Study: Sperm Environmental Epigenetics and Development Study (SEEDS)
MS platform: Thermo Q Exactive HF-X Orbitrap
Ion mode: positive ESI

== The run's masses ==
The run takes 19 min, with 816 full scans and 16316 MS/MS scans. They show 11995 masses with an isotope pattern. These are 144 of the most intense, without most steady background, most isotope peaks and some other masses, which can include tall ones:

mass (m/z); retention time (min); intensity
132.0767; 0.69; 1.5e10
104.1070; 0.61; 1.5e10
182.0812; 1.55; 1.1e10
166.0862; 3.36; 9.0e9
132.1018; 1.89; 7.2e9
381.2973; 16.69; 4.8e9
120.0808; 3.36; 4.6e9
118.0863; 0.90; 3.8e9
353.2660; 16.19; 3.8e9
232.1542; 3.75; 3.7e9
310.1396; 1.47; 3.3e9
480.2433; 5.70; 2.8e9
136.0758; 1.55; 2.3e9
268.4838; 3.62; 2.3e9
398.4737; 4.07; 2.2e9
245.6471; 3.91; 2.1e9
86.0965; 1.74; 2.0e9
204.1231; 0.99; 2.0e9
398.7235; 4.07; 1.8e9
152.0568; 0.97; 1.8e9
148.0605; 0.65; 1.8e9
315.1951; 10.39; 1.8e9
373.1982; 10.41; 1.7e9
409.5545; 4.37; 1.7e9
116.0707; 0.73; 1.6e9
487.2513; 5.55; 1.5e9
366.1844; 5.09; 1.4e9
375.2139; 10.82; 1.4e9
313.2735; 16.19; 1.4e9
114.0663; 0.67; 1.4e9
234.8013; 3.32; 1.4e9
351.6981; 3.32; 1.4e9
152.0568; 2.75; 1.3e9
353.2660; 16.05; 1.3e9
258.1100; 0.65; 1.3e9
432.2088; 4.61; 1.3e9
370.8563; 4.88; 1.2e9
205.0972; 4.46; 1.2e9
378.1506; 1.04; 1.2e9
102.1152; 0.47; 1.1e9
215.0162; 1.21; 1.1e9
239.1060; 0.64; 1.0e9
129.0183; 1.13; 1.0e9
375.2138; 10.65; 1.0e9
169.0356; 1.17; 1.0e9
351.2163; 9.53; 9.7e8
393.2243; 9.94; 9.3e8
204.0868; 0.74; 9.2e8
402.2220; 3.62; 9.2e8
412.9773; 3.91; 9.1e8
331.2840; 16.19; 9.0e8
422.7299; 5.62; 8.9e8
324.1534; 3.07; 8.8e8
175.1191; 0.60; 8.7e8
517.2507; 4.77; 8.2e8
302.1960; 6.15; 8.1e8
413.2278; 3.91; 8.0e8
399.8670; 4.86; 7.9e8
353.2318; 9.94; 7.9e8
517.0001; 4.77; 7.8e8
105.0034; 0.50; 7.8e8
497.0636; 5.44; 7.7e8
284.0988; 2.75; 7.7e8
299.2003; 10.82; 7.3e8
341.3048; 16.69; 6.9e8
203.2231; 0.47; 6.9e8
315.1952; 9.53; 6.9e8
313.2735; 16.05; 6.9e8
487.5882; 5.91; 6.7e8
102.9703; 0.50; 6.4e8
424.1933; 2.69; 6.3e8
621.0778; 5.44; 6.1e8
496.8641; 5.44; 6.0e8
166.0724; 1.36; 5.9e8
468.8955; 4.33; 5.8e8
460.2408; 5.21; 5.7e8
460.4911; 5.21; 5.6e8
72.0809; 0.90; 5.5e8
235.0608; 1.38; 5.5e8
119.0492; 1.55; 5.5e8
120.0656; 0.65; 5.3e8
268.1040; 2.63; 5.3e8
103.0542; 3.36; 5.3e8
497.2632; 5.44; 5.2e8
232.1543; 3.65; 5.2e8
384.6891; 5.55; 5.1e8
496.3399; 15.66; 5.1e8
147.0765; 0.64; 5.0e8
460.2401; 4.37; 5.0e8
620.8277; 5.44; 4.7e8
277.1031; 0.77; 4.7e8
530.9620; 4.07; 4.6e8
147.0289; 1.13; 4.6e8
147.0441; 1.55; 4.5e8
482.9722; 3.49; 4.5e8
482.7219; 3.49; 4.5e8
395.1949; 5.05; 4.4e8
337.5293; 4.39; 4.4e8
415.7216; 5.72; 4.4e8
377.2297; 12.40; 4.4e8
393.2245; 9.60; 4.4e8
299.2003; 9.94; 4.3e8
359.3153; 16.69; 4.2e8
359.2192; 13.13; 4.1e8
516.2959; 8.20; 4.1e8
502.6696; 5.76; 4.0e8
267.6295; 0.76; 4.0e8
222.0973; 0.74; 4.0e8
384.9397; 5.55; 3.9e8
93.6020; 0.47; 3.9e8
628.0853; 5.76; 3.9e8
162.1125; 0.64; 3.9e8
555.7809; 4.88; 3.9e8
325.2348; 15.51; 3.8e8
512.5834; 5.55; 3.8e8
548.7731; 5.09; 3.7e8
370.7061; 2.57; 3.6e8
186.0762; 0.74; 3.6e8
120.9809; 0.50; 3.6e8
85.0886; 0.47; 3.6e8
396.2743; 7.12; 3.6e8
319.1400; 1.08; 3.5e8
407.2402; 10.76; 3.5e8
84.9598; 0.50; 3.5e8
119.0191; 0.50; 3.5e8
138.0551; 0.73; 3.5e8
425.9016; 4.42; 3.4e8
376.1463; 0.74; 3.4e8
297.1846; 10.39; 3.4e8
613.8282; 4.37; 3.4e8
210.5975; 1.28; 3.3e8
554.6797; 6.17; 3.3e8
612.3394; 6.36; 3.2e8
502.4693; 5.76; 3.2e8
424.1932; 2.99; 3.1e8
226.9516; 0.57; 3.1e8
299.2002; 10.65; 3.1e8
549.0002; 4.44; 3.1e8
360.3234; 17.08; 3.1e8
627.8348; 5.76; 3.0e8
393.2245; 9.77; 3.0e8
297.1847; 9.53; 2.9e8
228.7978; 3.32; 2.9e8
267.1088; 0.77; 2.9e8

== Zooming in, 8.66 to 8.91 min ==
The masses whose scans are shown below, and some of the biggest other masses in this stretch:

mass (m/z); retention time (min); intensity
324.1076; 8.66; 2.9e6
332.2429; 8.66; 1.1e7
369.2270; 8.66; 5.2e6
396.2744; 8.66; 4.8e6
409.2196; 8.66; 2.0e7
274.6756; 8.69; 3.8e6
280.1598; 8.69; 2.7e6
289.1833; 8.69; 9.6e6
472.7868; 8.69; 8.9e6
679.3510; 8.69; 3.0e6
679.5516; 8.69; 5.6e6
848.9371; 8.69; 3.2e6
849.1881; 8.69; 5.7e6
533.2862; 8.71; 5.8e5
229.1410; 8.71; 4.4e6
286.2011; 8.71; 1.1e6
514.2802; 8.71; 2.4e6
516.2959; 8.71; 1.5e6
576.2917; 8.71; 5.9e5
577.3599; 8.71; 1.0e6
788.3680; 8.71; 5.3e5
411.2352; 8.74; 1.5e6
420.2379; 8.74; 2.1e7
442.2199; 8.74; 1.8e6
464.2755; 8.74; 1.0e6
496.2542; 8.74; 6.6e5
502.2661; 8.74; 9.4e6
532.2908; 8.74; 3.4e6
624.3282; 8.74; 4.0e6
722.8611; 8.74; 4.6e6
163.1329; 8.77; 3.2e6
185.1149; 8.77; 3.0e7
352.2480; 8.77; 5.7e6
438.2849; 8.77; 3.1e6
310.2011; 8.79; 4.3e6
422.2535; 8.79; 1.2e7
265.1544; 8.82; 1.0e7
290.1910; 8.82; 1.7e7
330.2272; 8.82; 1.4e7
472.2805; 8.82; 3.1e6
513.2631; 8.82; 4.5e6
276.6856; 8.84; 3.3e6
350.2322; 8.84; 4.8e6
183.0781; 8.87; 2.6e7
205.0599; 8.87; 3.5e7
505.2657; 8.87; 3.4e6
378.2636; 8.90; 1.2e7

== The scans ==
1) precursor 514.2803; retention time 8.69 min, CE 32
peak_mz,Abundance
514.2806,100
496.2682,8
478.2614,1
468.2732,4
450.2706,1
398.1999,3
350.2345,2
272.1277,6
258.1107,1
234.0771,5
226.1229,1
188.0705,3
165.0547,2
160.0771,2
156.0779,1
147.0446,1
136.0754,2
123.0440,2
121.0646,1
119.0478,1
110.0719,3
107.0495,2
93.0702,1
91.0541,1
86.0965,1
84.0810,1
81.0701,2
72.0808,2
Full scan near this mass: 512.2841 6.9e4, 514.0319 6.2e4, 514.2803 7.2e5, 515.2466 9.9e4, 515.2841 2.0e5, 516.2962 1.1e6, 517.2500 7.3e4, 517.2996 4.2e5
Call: Best ion formula, uncertain: C29H40NO7+. (p = 0.83).
Fragment ions: 72.0808 = C4H10N+; 81.0701 = C6H9+; 84.0810 = C5H10N+; 86.0965 = C5H12N+; 91.0541 = C7H7+; 93.0702 = C7H9+; 107.0495 = C7H7O+; 121.0646 = C8H9O+; 123.0440 = C7H7O2+; 136.0754 = C8H10NO+; 147.0446 = C9H7O2+; 165.0547 = C9H9O3+; 188.0705 = C11H10NO2+; 226.1229 = C15H16NO+; 234.0771 = C12H12NO4+; 258.1107 = C12H18O6+•; 272.1277 = C16H18NO3+; 468.2732 = C28H38NO5+; 496.2682 = C29H38NO6+; 514.2806 = C29H40NO7+ precursor

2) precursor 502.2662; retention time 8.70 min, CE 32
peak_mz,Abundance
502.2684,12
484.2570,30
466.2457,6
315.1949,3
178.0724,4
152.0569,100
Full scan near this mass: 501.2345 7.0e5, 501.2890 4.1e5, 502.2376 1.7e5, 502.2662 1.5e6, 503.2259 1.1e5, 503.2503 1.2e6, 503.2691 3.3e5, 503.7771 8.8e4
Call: Best ion formula, uncertain: C25H36N5O6+. (p = 0.66).
Fragment ions: 152.0569 = C5H6N5O+; 466.2457 = C25H32N5O4+; 484.2570 = C25H34N5O5+; 502.2684 = C25H36N5O6+ precursor
Candidates for C25H35N5O6 [M+H]+, with the chance of each: O=C(CCCC=CCC1C(=O)CC(O)C1C=CC(O)CCCCCO)Nc1nc2[nH]cnc2c(=O)[nH]1 (in silico) 0.12; other 0.88

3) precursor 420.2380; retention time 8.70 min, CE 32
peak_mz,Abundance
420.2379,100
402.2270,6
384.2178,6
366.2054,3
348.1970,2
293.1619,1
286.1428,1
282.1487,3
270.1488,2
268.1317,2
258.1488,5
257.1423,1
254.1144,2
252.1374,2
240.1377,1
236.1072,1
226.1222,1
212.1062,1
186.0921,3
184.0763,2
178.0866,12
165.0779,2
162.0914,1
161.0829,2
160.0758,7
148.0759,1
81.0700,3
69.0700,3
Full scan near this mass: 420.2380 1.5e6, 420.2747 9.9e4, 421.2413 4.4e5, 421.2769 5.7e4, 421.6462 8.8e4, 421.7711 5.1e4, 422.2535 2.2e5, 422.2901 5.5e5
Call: Composition C23H34NO6+; not identified further. (p = 0.98).
Fragment ions: 69.0700 = C5H9+; 81.0700 = C6H9+; 148.0759 = C9H10NO+; 160.0758 = C10H10NO+; 161.0829 = C10H11NO+•; 162.0914 = C10H12NO+; 165.0779 = C9H11NO2+•; 178.0866 = C10H12NO2+; 184.0763 = C12H10NO+; 186.0921 = C12H12NO+; 212.1062 = C14H14NO+; 226.1222 = C15H16NO+; 240.1377 = C16H18NO+; 254.1144 = C13H18O5+•; 258.1488 = C16H20NO2+; 268.1317 = C14H20O5+•; 270.1488 = C17H20NO2+; 293.1619 = C16H23NO4+•; 348.1970 = C23H26NO2+; 366.2054 = C23H28NO3+; 384.2178 = C23H30NO4+; 402.2270 = C23H32NO5+; 420.2379 = C23H34NO6+ precursor

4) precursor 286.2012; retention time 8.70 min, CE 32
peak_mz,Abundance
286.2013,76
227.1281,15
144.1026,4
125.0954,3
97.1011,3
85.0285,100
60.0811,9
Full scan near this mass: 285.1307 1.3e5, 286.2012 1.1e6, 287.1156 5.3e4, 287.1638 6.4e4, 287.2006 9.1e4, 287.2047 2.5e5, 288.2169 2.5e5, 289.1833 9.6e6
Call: Composition C15H28NO4+; not identified further. (p = 1.00).
Fragment ions: 60.0811 = C3H10N+; 85.0285 = C4H5O2+; 227.1281 = C12H19O4+; 286.2013 = C15H28NO4+ precursor

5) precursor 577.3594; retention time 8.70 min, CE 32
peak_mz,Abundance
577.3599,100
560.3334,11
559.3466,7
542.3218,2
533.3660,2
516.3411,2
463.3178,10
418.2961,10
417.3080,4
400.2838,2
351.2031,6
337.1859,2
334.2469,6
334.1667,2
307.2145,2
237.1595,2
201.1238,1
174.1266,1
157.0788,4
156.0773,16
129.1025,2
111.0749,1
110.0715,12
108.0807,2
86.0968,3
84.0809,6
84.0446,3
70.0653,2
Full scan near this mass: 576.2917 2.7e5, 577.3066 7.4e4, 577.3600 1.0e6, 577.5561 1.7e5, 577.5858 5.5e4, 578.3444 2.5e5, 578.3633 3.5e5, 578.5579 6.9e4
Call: Best ion formula, uncertain: C30H49N4O7+. (p = 0.63).
Fragment ions: 70.0653 = C4H8N+; 84.0446 = C4H6NO+; 84.0809 = C5H10N+; 86.0968 = C5H12N+; 108.0807 = C7H10N+; 110.0715 = C5H8N3+; 129.1025 = C6H13N2O+; 156.0773 = C6H10N3O2+; 201.1238 = C9H17N2O3+; 237.1595 = C13H21N2O2+; 307.2145 = C18H29NO3+•; 351.2031 = C17H27N4O4+; 417.3080 = C20H41N4O5+; 418.2961 = C25H40NO4+; 463.3178 = C26H43N2O5+; 542.3218 = C30H44N3O6+; 560.3334 = C30H46N3O7+; 577.3599 = C30H49N4O7+ precursor

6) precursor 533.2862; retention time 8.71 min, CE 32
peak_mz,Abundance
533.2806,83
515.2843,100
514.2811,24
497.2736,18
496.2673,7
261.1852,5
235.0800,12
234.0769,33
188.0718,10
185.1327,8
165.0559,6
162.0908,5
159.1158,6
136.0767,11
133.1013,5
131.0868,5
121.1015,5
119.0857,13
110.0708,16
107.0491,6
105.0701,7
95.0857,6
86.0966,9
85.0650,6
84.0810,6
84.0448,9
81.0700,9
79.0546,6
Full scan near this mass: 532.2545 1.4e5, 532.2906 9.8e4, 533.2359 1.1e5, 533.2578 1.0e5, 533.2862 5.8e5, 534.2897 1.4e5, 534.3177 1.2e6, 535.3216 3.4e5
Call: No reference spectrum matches. Formula: undetermined. Fragments with one fitting formula: 121.1015 C9H13+, 119.0857 C9H11+, 110.0708 C5H8N3+, 107.0491 C7H7O+, 105.0701 C8H9+, 95.0857 C7H11+, 86.0966 C5H12N+, 85.0650 C5H9O+, 84.0810 C5H10N+, 84.0448 C4H6NO+, 81.0700 C6H9+, 79.0546 C6H7+.

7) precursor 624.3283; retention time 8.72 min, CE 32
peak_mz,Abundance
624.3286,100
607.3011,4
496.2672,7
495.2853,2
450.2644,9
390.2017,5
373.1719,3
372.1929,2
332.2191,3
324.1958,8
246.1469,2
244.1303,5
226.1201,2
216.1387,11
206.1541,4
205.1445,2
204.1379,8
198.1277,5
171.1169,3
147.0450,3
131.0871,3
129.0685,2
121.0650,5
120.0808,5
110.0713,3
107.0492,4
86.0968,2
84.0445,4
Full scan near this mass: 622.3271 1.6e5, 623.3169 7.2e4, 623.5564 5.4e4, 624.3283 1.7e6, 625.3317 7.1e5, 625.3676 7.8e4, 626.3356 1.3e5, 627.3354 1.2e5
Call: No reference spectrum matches. Formula: undetermined. Precursor loses NH3 to 607.3011, C5H7NO3 to 495.2853. Fragments with one fitting formula: 171.1169 C13H15+, 121.0650 C8H9O+, 120.0808 C8H10N+, 110.0713 C5H8N3+, 107.0492 C7H7O+, 86.0968 C5H12N+, 84.0445 C4H6NO+.

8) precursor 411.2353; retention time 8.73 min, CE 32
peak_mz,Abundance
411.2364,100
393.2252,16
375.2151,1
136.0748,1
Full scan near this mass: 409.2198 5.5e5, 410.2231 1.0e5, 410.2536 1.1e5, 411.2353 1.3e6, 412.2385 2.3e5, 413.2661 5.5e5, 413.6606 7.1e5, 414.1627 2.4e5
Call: Best ion formula, uncertain: C20H36NaO7+. A better scan would help confirm this. (p = 0.72).
Fragment ions: 393.2252 = C20H34NaO6+; 411.2364 = C20H36NaO7+ precursor

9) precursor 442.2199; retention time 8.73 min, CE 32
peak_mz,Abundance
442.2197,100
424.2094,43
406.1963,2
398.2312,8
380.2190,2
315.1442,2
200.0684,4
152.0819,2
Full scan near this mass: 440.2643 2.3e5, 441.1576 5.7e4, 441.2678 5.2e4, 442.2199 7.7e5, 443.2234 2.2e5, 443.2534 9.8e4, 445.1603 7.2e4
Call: Ion C18H37NO9P+, likely [M+H]+ of C18H36NO9P; structure open. (p = 0.85). Likely class: Glycerophospholipids. A better scan would help confirm this.
Fragment ions: 200.0684 = C5H15NO5P+; 380.2190 = C17H35NO6P+; 398.2312 = C17H37NO7P+; 424.2094 = C18H35NO8P+; 442.2197 = C18H37NO9P+ precursor

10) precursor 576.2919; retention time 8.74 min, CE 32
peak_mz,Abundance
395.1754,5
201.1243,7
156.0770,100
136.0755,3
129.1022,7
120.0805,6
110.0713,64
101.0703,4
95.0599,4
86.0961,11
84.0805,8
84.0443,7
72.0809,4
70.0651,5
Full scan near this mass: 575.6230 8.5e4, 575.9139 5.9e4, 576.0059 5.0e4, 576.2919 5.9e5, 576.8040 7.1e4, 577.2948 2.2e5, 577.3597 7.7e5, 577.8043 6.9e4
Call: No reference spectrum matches. Formula: undetermined. Fragments with one fitting formula: 156.0770 C6H10N3O2+, 129.1022 C6H13N2O+, 120.0805 C8H10N+, 110.0713 C5H8N3+, 86.0961 C5H12N+, 84.0805 C5H10N+, 84.0443 C4H6NO+, 70.0651 C4H8N+.

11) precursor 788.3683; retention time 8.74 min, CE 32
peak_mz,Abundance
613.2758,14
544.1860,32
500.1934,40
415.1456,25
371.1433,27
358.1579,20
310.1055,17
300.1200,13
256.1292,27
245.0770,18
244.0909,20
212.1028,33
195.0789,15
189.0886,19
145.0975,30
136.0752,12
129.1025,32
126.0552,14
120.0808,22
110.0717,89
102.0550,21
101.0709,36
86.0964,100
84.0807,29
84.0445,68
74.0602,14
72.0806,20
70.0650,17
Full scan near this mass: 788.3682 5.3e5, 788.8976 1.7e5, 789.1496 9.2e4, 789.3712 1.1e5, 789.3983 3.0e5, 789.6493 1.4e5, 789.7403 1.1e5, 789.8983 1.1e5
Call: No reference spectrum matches. Formula: undetermined. Fragments with one fitting formula: 145.0975 C6H13N2O2+, 129.1025 C6H13N2O+, 126.0552 C6H8NO2+, 120.0808 C8H10N+, 110.0717 C5H8N3+, 102.0550 C4H8NO2+, 101.0709 C4H9N2O+, 86.0964 C5H12N+, 84.0807 C5H10N+, 84.0445 C4H6NO+, 74.0602 C3H8NO+, 72.0806 C4H10N+, 70.0650 C4H8N+.

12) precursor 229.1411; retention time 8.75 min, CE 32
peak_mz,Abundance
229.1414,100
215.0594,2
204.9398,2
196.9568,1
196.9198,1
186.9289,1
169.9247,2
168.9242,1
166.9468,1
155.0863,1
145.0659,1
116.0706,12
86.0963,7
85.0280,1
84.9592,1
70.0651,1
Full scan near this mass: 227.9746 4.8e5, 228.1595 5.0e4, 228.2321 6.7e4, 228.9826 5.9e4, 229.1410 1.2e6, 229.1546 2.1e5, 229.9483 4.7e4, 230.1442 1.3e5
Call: Likely inorganic or metal-containing ion. A better scan would help confirm this. (p = 0.78)

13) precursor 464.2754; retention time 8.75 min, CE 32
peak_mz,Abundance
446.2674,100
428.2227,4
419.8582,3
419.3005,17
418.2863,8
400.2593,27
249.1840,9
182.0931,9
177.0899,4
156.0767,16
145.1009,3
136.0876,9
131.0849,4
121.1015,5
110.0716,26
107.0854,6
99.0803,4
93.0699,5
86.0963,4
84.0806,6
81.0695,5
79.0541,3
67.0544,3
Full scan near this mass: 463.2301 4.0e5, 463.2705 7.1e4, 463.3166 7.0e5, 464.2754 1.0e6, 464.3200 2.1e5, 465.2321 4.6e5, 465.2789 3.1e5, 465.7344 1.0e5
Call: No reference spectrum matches. Formula: undetermined. Precursor loses CH2O2 + H2O to 400.2593. Fragments with one fitting formula: 156.0767 C6H10N3O2+, 121.1015 C9H13+, 110.0716 C5H8N3+, 107.0854 C8H11+, 93.0699 C7H9+, 84.0806 C5H10N+, 81.0695 C6H9+.

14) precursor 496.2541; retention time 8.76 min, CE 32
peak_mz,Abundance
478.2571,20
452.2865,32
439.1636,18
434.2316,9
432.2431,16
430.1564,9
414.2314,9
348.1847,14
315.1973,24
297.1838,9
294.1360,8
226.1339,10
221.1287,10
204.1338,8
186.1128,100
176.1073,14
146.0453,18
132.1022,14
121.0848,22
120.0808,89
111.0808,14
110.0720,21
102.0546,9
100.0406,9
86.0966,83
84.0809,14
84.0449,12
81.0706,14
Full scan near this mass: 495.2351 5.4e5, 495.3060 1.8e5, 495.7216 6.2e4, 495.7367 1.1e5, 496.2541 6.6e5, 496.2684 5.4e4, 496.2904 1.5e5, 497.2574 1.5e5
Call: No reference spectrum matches. Formula: undetermined. Fragments with one fitting formula: 146.0453 C5H8NO4+, 132.1022 C6H14NO2+, 120.0808 C8H10N+, 111.0808 C7H11O+, 102.0546 C4H8NO2+, 86.0966 C5H12N+, 84.0809 C5H10N+, 84.0449 C4H6NO+.

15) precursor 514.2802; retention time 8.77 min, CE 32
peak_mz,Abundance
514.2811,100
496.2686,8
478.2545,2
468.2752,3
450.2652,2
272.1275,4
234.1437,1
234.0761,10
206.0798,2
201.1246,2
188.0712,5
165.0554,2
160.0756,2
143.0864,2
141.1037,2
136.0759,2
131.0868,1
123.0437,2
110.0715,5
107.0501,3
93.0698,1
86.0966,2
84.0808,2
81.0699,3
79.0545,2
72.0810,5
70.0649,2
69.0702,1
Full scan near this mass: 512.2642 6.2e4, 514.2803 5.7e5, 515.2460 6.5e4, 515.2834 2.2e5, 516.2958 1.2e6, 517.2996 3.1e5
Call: Best ion formula, uncertain: C29H40NO7+. (p = 0.83).
Fragment ions: 69.0702 = C5H9+; 70.0649 = C4H8N+; 72.0810 = C4H10N+; 79.0545 = C6H7+; 81.0699 = C6H9+; 84.0808 = C5H10N+; 86.0966 = C5H12N+; 93.0698 = C7H9+; 107.0501 = C7H7O+; 123.0437 = C7H7O2+; 136.0759 = C8H10NO+; 143.0864 = C11H11+; 160.0756 = C10H10NO+; 165.0554 = C9H9O3+; 188.0712 = C11H10NO2+; 234.0761 = C12H12NO4+; 272.1275 = C16H18NO3+; 450.2652 = C28H36NO4+; 468.2752 = C28H38NO5+; 496.2686 = C29H38NO6+; 514.2811 = C29H40NO7+ precursor

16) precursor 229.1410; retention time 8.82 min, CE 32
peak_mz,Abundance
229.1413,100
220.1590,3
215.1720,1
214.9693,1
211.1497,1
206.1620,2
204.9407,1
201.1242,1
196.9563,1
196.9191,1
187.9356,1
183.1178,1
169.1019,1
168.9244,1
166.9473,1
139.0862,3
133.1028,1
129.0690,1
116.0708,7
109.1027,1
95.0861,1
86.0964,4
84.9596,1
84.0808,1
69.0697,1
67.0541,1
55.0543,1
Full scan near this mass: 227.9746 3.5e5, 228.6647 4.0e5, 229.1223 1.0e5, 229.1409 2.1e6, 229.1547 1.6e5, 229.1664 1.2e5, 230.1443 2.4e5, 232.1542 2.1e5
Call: Likely inorganic or metal-containing ion. A better scan would help confirm this. (p = 0.78)

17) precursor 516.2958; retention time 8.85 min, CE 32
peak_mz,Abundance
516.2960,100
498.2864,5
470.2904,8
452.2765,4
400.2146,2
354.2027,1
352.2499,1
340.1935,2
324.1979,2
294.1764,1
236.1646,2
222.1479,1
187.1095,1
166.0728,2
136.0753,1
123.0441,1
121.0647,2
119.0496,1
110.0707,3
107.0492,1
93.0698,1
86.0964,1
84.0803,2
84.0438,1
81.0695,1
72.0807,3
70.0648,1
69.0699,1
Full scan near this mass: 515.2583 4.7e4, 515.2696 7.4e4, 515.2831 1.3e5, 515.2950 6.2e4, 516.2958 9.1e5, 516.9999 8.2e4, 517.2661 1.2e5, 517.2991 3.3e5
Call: Composition C29H42NO7+; not identified further. A better scan would help confirm this. (p = 0.95).
Fragment ions: 69.0699 = C5H9+; 70.0648 = C4H8N+; 72.0807 = C4H10N+; 81.0695 = C6H9+; 84.0438 = C4H6NO+; 84.0803 = C5H10N+; 86.0964 = C5H12N+; 93.0698 = C7H9+; 107.0492 = C7H7O+; 119.0496 = C8H7O+; 121.0647 = C8H9O+; 123.0441 = C7H7O2+; 136.0753 = C8H10NO+; 236.1646 = C14H22NO2+; 354.2027 = C19H30O6+•; 452.2765 = C25H40O7+•; 470.2904 = C28H40NO5+; 498.2864 = C29H40NO6+; 516.2960 = C29H42NO7+ precursor

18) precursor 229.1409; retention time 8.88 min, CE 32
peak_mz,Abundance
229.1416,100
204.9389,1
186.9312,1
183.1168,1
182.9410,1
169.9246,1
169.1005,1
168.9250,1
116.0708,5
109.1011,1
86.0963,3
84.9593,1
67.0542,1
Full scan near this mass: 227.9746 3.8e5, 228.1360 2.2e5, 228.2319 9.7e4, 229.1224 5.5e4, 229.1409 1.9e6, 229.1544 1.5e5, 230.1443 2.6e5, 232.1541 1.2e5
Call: Likely inorganic or metal-containing ion. A better scan would help confirm this. (p = 0.78)

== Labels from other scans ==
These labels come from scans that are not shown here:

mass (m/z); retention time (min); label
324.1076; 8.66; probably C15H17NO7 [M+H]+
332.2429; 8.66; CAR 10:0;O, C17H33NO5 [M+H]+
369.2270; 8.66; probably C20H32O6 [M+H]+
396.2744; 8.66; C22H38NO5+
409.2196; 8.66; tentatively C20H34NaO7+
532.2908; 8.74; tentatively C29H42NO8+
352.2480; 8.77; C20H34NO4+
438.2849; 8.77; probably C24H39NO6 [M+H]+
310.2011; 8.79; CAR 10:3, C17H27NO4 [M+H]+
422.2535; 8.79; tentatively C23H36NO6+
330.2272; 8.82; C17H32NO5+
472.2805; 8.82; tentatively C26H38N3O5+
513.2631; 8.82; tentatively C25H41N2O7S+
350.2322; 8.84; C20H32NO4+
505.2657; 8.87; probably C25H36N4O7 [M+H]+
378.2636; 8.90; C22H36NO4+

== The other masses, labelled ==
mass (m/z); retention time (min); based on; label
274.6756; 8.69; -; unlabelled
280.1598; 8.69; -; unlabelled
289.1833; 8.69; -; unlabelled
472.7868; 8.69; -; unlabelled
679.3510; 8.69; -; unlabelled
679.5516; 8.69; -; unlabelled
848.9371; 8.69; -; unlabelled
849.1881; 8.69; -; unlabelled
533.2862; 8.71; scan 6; unlabelled
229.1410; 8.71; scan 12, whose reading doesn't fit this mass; unlabelled
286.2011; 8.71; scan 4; C15H28NO4+
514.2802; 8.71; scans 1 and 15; tentatively C29H40NO7+
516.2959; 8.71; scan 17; probably C29H42NO7+
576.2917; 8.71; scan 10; unlabelled
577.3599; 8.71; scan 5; tentatively C30H49N4O7+
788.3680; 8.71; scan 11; unlabelled
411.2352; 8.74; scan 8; tentatively C20H36NaO7+
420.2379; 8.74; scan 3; C23H34NO6+
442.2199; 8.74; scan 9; probably C18H36NO9P [M+H]+
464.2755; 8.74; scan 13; unlabelled
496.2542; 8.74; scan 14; unlabelled
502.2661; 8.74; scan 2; tentatively C25H36N5O6+
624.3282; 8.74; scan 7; unlabelled
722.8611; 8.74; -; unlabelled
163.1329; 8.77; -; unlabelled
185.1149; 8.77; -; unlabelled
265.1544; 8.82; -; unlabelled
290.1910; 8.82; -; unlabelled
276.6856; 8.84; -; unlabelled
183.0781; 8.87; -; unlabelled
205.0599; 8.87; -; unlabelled